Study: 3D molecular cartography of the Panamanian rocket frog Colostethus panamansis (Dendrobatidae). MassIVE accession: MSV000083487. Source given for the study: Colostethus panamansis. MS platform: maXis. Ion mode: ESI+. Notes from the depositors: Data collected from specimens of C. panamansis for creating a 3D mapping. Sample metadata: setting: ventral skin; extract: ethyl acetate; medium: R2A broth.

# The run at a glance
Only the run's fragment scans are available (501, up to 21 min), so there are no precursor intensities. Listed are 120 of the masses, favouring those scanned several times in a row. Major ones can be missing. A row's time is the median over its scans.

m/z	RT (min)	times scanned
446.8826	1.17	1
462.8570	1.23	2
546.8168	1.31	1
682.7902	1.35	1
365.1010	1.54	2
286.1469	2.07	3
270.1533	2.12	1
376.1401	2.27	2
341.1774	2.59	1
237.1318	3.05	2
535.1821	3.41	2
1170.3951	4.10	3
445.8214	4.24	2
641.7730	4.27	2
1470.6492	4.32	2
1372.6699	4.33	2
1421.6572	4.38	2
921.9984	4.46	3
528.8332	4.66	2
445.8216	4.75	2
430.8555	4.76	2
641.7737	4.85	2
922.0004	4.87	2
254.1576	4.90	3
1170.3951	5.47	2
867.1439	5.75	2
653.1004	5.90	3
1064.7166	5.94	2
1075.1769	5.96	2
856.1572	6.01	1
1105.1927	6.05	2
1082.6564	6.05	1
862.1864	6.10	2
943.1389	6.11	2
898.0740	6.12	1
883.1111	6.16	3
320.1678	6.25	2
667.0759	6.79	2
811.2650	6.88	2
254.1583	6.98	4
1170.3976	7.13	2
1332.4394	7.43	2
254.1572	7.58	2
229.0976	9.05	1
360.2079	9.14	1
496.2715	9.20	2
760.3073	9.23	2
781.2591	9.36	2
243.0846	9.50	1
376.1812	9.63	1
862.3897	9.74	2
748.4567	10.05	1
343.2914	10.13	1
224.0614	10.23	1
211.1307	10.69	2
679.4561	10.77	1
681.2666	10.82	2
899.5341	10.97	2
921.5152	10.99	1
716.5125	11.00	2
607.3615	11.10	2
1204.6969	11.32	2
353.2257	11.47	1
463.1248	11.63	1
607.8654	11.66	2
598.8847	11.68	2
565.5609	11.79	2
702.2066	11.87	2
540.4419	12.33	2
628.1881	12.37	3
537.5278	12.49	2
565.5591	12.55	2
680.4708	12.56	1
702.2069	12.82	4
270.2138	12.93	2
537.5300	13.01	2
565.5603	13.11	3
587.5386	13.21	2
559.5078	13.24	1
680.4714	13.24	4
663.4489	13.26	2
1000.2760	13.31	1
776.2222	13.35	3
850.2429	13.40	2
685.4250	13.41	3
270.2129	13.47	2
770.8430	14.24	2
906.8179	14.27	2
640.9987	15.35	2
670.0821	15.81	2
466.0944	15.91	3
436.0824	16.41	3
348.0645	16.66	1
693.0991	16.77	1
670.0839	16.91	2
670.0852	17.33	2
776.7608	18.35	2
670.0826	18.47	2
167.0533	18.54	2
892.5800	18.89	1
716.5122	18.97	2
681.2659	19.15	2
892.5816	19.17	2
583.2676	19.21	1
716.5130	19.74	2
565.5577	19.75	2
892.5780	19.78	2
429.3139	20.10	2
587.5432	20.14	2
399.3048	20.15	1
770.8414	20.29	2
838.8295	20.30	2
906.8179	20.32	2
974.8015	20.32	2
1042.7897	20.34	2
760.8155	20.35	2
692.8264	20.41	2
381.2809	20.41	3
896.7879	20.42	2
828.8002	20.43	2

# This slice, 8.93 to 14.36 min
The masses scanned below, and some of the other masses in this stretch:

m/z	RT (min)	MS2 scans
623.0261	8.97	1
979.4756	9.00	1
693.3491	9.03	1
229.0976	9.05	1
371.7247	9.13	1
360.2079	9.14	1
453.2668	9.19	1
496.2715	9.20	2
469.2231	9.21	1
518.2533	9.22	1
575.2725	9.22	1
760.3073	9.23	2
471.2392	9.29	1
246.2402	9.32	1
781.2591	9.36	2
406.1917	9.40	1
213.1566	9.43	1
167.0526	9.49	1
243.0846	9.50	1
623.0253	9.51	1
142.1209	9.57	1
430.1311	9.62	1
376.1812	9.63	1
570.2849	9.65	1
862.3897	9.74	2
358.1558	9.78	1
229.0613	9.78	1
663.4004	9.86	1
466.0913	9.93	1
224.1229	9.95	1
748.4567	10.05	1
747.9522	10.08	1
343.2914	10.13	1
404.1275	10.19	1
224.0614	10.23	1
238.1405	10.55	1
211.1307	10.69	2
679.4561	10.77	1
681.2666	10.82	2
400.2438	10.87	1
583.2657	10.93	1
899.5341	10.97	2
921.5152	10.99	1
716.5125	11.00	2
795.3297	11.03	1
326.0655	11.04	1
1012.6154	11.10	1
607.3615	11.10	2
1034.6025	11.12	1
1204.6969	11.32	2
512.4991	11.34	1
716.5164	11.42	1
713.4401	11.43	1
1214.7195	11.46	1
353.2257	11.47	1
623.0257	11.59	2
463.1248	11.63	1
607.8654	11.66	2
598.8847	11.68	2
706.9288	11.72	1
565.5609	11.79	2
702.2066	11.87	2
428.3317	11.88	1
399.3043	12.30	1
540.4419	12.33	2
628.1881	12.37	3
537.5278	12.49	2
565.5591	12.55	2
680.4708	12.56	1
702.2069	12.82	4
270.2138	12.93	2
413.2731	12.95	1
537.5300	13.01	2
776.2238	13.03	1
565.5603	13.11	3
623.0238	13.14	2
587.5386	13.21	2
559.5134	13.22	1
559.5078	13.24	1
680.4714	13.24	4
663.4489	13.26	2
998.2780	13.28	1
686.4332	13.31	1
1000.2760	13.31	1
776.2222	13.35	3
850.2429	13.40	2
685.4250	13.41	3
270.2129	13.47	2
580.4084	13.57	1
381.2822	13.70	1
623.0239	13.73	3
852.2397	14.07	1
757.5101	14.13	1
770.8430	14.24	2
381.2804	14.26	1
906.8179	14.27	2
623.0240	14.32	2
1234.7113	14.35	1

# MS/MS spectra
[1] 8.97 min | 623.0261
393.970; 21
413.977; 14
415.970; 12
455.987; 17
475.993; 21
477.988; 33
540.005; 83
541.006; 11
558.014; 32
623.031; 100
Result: Likely inorganic or metal-containing ion. Estimated probability 0.80.

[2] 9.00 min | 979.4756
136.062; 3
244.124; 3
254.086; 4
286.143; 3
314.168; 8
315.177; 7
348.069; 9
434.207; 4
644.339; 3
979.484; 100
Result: Best ion formula, uncertain: C45H68N10NaO13+. This ion alone may not settle the call. Estimated probability 0.56.

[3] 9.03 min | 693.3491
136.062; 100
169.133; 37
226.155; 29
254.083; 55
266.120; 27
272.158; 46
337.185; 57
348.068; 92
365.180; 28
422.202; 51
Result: Best ion formula, uncertain: C31H49N8O10+. A better scan would help confirm this. Estimated probability 0.67.
Peak assignments: 226.155: C11H20N3O2+ | 169.133: C9H17N2O+

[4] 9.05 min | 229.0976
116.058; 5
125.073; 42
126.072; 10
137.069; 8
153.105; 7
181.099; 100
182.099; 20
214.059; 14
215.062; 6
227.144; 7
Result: Tentative formulas, best first: C13H13N2O2+ 0.55. If C13H13N2O2+: assigned ions: 137.069 C7H9N2O+, 125.073 C6H9N2O+.

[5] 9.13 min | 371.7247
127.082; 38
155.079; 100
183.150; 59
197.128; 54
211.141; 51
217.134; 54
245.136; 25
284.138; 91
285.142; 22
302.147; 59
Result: No annotation.

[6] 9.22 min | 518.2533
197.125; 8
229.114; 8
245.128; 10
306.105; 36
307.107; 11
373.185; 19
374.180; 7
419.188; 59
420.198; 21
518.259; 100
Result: Best ion formula, uncertain: C23H37N5NaO7+. A better scan would help confirm this. Estimated probability 0.73.
Peak assignments: 518.259: precursor | 419.188: C18H28N4NaO6+ (loss of C5H9NO)

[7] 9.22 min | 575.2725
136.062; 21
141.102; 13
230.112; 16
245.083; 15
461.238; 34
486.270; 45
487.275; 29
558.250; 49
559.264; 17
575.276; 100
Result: Neutral losses: NH3 to 558.250.

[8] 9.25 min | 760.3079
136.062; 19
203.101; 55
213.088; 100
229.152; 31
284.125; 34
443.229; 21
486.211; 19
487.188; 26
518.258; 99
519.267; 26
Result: Best ion formula, uncertain: C34H46N7O13+. A better scan would help confirm this. Estimated probability 0.63.
Peak assignments: 229.152: C11H21N2O3+ | 203.101: C8H15N2O4+

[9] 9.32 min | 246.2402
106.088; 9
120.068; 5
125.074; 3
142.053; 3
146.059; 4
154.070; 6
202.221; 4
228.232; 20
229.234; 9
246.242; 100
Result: Ion formula C14H32NO2+; adduct and structure open. A better scan would help confirm this.

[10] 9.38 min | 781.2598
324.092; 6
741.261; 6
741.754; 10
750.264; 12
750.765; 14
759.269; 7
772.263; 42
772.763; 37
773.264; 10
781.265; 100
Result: Not annotated.

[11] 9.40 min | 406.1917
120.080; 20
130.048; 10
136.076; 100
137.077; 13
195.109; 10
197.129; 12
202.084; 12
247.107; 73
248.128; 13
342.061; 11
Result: Not annotated.

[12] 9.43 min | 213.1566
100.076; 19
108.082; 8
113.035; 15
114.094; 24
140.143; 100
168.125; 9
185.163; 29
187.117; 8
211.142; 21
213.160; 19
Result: Neutral losses: CO to 185.163. Small ions: 140.143 C9H18N+.

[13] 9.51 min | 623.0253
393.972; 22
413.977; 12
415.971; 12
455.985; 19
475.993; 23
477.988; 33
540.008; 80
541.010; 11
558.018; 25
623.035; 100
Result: Likely inorganic or metal-containing ion. Estimated probability 0.80.

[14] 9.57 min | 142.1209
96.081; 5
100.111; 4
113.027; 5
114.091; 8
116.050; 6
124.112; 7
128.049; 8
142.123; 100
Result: Ion C8H16NO+, likely [M+H]+ of C8H15NO; structure open. Estimated probability 0.75.
Peak assignments: 142.123: precursor | 124.112: C8H14N+ (loss of H2O) | 114.091: C6H12NO+ (loss of C2H4) | 100.111: C6H14N+ (loss of C2H2O) | 96.081: C6H10N+ (loss of C2H6O)

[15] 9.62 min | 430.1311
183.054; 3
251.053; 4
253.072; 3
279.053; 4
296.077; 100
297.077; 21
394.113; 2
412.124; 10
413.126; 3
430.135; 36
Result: Ion C19H20N5O7+, likely [M+H]+ of C19H19N5O7; structure open. Estimated probability 0.86.
Candidates for C19H19N5O7 [M+H]+, with the chance of each: O=c1[nH]c(=O)c2nc(-c3c[nH]c4ccccc34)c(=O)n(CC(O)C(O)C(O)CO)c2[nH]1: 0.50 | something else: 0.50
Peak assignments: 430.135: precursor | 412.124: C19H18N5O6+ (loss of H2O)

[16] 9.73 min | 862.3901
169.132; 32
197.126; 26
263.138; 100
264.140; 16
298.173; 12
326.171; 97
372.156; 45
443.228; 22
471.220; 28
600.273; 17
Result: Ion C43H56N7O12+, likely [M+H]+ of C43H55N7O12; structure open. Estimated probability 0.79.
Peak assignments: 263.138: C14H19N2O3+ | 197.126: C5H17N4O4+

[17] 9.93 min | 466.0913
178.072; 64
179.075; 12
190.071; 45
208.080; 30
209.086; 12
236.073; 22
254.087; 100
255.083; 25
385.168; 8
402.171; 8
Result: Tentative formulas, best first: C19H20N3O9S+ 0.35.

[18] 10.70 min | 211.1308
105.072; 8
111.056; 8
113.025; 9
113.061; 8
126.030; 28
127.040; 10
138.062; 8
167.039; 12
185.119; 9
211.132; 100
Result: No confident match or formula.

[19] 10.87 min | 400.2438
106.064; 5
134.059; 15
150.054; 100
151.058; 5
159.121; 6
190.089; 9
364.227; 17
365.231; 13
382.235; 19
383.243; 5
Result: Ion C24H34NO4+, likely [M+H]+ of C24H33NO4; structure open. Estimated probability 0.83.
Candidates for C24H33NO4 [M+H]+, with the chance of each: CC(=CCCC(C)=CCc1cc(C(=O)O)ccc1N)CCC=C(C)CCC(=O)O (in silico): 0.17 | something else: 0.83
Peak assignments: 382.235: C24H32NO3+ (loss of H2O) | 364.227: C24H30NO2+ (loss of 2 H2O) | 150.054: C8H8NO2+ | 134.059: C8H8NO+ | 106.064: C7H8N+

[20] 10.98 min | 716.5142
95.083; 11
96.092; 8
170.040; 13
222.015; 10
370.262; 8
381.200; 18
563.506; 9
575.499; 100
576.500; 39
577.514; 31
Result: Ion C39H75NO8P+, likely [M+H]+ of C39H74NO8P; structure open. Estimated probability 0.72. Likely class: Glycerophospholipids. A better scan would help confirm this.
Peak assignments: 563.506: C36H67O4+ | 222.015: C6H9NO6P+

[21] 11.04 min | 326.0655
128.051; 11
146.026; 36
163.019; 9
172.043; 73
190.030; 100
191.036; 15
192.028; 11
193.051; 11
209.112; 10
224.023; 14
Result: Unknown.

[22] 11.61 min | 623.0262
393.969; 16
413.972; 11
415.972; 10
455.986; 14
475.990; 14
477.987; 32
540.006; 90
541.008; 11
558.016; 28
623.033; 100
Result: Likely inorganic or metal-containing ion. Estimated probability 0.80.

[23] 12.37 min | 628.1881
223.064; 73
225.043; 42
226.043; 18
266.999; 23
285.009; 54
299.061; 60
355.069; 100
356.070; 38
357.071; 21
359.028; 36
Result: Likely siloxane background ion. Estimated probability 0.95.

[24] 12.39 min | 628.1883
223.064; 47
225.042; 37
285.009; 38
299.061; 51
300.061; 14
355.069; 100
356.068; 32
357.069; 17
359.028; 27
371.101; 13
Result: Likely siloxane background ion. Estimated probability 0.95.

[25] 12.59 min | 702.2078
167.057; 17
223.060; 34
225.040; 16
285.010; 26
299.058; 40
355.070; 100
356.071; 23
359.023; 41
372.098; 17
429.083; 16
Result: Likely siloxane background ion. Estimated probability 0.95.

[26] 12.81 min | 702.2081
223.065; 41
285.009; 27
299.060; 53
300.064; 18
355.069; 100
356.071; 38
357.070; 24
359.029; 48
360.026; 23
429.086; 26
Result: Likely siloxane background ion. Estimated probability 0.95.

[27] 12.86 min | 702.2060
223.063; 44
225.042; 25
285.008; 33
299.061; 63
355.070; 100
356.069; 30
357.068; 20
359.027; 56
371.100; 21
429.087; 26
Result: Likely siloxane background ion. Estimated probability 0.95.

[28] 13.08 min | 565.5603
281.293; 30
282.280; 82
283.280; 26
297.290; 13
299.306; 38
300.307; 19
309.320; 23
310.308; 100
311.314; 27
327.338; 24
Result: Likely N-[2-(hexadecanoylamino)ethyl]octadecanamide, CCCCCCCCCCCCCCCCCC(=O)NCCNC(=O)CCCCCCCCCCCCCCC or a close isomer (C36H72N2O2, [M+H]+). Estimated probability 0.73. Likely class: Fatty Acyls. A better scan would help confirm this.
Peak assignments: 327.338: C20H43N2O+ | 310.308: C20H40NO+ | 299.306: C18H39N2O+ | 297.290: C18H37N2O+ | 282.280: C18H36NO+ | 281.293: C18H37N2+

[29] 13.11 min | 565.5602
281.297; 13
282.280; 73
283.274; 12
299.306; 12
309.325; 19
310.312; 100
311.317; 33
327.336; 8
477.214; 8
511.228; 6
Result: Tentatively N-[2-(hexadecanoylamino)ethyl]octadecanamide, CCCCCCCCCCCCCCCCCC(=O)NCCNC(=O)CCCCCCCCCCCCCCC or a related isomer (C36H72N2O2, [M+H]+). Estimated probability 0.52. Likely class: Fatty Acyls.
Candidates for C36H72N2O2 [M+H]+, with the chance of each: N-[2-(hexadecanoylamino)ethyl]octadecanamide, CCCCCCCCCCCCCCCCCC(=O)NCCNC(=O)CCCCCCCCCCCCCCC: 0.47 | something else: 0.53
Peak assignments: 327.336: C20H43N2O+ | 310.312: C20H40NO+ | 309.325: C20H41N2+ | 299.306: C18H39N2O+ | 283.274: C17H35N2O+ | 282.280: C18H36NO+ | 281.297: C18H37N2+

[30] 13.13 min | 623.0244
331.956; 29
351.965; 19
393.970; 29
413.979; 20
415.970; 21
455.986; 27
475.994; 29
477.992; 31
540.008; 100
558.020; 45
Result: Likely inorganic or metal-containing ion. A better scan would help confirm this. Estimated probability 0.76.

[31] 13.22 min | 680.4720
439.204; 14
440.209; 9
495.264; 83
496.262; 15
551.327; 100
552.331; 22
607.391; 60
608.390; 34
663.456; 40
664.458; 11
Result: Best ion formula, uncertain: C42H67NO4P+. Estimated probability 0.63.
Peak assignments: 663.456: C42H64O4P+ (loss of NH3) | 608.390: C37H55NO4P+ (loss of C5H12) | 607.391: C38H56O4P+ (loss of C4H11N) | 551.327: C34H48O4P+ | 496.262: C29H39NO4P+ | 495.264: C30H40O4P+ | 439.204: C26H32O4P+

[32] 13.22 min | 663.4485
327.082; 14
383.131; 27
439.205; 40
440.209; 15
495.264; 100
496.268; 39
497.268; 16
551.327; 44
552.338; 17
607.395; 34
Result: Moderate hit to Tris(2,4-di-tert-butylphenyl)phosphate, CC(C)(C)c1ccc(OP(=O)(Oc2ccc(C(C)(C)C)cc2C(C)(C)C)Oc2ccc(C(C)(C)C)cc2C(C)(C)C)c(C(C)(C)C)c1; C42H63O4P as [M+H]+. The formula is firmer than the structure.
Peak assignments: 607.395: C38H56O4P+ (loss of C4H8) | 551.327: C34H48O4P+ | 495.264: C30H40O4P+ | 439.205: C26H32O4P+

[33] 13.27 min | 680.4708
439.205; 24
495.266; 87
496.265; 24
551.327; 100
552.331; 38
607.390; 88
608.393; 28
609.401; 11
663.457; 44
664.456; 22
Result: Comes out with scan 32, and the two masses fit one molecule, C42H63O4P, as [M+H]+ there and [M+NH4]+ here. The ion is then C42H67NO4P+.
Peak assignments: 664.456: C41H63NO4P+ (loss of CH4) | 663.457: C42H64O4P+ (loss of NH3) | 609.401: C38H58O4P+ (loss of C4H9N) | 607.390: C38H56O4P+ (loss of C4H11N) | 551.327: C34H48O4P+ | 496.265: C29H39NO4P+ | 495.266: C30H40O4P+ | 439.205: C26H32O4P+

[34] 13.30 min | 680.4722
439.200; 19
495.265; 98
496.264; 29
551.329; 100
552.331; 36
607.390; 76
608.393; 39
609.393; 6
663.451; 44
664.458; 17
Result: Appears at about the same time as scan 32, and the two masses fit one molecule, C42H63O4P, as [M+H]+ there and [M+NH4]+ here. So this ion is probably C42H67NO4P+.
Peak assignments: 663.451: C42H64O4P+ (loss of NH3) | 608.393: C37H55NO4P+ (loss of C5H12) | 607.390: C38H56O4P+ (loss of C4H11N) | 551.329: C34H48O4P+ | 496.264: C29H39NO4P+ | 495.265: C30H40O4P+ | 439.200: C26H32O4P+

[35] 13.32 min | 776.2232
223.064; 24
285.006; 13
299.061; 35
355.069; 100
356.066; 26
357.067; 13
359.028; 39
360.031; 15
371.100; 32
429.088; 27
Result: Likely siloxane background ion. Estimated probability 0.95.

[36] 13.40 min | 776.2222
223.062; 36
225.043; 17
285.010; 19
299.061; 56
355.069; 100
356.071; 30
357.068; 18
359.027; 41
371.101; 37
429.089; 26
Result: Likely siloxane background ion. Estimated probability 0.95.

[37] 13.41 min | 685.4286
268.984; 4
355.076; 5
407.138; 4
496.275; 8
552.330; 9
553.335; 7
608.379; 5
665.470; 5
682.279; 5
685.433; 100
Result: Best ion formula, uncertain: C42H63NaO4P+. This ion alone may not settle the call.

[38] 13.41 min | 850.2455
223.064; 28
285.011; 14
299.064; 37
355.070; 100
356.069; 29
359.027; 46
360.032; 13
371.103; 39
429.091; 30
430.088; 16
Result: Likely siloxane background ion. Estimated probability 0.95.

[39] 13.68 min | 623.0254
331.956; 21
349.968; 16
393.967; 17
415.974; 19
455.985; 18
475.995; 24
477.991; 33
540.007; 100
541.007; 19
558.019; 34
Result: Likely inorganic or metal-containing ion. Estimated probability 0.80.

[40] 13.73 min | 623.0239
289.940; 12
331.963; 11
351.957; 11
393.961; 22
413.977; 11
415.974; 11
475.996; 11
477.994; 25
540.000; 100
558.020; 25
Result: Likely inorganic or metal-containing ion. A better scan would help confirm this. Estimated probability 0.70.

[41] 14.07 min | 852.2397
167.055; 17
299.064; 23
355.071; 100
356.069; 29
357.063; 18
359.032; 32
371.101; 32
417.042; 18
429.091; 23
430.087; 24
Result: Likely siloxane background ion. Estimated probability 0.95.

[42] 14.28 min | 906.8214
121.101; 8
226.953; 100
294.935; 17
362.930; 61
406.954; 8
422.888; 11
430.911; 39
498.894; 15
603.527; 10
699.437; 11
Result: Likely salt cluster ion. A better scan would help confirm this. Estimated probability 0.88.

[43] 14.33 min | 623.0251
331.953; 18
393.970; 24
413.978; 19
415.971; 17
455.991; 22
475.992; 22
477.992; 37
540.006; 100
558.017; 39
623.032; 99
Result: Likely inorganic or metal-containing ion. Estimated probability 0.80.

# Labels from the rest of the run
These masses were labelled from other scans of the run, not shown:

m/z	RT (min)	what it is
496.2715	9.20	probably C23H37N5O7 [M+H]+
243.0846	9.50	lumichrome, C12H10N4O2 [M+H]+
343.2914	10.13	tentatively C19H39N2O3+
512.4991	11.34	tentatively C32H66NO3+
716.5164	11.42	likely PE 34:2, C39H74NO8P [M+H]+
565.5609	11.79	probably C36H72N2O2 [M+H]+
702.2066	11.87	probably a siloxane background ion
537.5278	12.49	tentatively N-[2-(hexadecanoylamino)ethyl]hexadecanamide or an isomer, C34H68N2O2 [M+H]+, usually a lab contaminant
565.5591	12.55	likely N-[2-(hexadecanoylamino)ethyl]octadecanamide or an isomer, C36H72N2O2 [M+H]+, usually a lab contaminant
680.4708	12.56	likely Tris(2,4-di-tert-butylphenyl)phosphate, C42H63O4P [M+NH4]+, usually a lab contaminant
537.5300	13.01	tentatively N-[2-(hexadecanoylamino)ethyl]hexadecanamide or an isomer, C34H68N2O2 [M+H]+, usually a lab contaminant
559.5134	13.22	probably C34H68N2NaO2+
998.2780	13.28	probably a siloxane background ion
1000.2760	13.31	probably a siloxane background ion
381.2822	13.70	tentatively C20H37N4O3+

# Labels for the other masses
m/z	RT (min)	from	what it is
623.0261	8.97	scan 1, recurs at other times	probably an inorganic or metal-containing ion (perhaps background, or a peak's tail)
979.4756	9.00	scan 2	tentatively C45H68N10NaO13+
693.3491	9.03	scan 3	tentatively C31H49N8O10+
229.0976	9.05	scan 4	unknown
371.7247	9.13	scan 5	unknown
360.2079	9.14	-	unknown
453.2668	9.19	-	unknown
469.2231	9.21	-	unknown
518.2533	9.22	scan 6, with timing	probably [M+Na]+ of the molecule that gives 496.2715 (C23H37N5O7)
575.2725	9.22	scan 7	unknown
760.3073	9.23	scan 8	tentatively C34H46N7O13+
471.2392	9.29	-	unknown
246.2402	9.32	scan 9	probably C14H32NO2+
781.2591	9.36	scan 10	unknown
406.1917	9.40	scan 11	unknown
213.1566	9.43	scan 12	unknown
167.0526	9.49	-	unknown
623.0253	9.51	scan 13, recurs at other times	probably an inorganic or metal-containing ion (perhaps background, or a peak's tail)
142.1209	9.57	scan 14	probably C8H15NO [M+H]+
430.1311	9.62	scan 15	probably C19H19N5O7 [M+H]+
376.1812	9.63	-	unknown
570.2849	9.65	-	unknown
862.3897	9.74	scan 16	probably C43H55N7O12 [M+H]+
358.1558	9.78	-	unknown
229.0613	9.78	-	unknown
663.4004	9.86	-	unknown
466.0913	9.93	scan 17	unknown
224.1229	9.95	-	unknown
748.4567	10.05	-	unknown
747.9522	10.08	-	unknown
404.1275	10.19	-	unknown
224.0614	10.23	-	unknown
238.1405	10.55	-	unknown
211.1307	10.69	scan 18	unknown
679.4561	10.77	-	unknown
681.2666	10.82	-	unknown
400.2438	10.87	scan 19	probably C24H33NO4 [M+H]+
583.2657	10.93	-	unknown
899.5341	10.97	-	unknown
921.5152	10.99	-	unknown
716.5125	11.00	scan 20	probably C39H74NO8P [M+H]+
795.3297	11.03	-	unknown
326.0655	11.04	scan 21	unknown
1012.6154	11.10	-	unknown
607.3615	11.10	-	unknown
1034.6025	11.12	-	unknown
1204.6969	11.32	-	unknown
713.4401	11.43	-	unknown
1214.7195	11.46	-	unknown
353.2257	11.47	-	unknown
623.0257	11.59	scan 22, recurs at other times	probably an inorganic or metal-containing ion (perhaps background, or a peak's tail)
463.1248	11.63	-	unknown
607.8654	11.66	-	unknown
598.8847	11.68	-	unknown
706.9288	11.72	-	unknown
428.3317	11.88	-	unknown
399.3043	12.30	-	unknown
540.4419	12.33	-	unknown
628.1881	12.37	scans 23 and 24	probably a siloxane background ion
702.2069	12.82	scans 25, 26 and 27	probably a siloxane background ion
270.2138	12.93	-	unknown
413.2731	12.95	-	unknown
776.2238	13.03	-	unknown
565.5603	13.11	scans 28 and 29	likely N-[2-(hexadecanoylamino)ethyl]octadecanamide or an isomer, C36H72N2O2 [M+H]+, usually a lab contaminant
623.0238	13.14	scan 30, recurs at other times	probably an inorganic or metal-containing ion (perhaps background, or a peak's tail)
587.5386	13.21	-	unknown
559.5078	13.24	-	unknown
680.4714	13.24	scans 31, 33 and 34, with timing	probably [M+NH4]+ of the molecule that gives 663.4489 (tentatively Tris(2,4-di-tert-butylphenyl)phosphate or an isomer), usually a lab contaminant
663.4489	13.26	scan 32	tentatively Tris(2,4-di-tert-butylphenyl)phosphate or an isomer, C42H63O4P [M+H]+, usually a lab contaminant
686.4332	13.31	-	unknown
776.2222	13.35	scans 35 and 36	probably a siloxane background ion
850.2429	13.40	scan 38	probably a siloxane background ion
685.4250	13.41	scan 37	tentatively C42H63NaO4P+
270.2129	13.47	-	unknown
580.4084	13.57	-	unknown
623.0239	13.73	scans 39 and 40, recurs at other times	probably an inorganic or metal-containing ion (perhaps background, or a peak's tail)
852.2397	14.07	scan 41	probably a siloxane background ion
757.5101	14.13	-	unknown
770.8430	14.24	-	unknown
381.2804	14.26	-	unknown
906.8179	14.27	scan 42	probably a salt cluster ion
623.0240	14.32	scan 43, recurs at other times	probably an inorganic or metal-containing ion (perhaps background, or a peak's tail)
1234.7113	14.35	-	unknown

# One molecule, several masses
- At 9.20 min, 2 masses probably come from one molecule, C23H37N5O7: 496.2715 [M+H]+ and 518.2533 [M+Na]+.
- At 13.26 min, 2 masses probably come from one molecule, tentatively Tris(2,4-di-tert-butylphenyl)phosphate or an isomer (C42H63O4P), usually a lab contaminant: 663.4489 [M+H]+ and 680.4714 [M+NH4]+.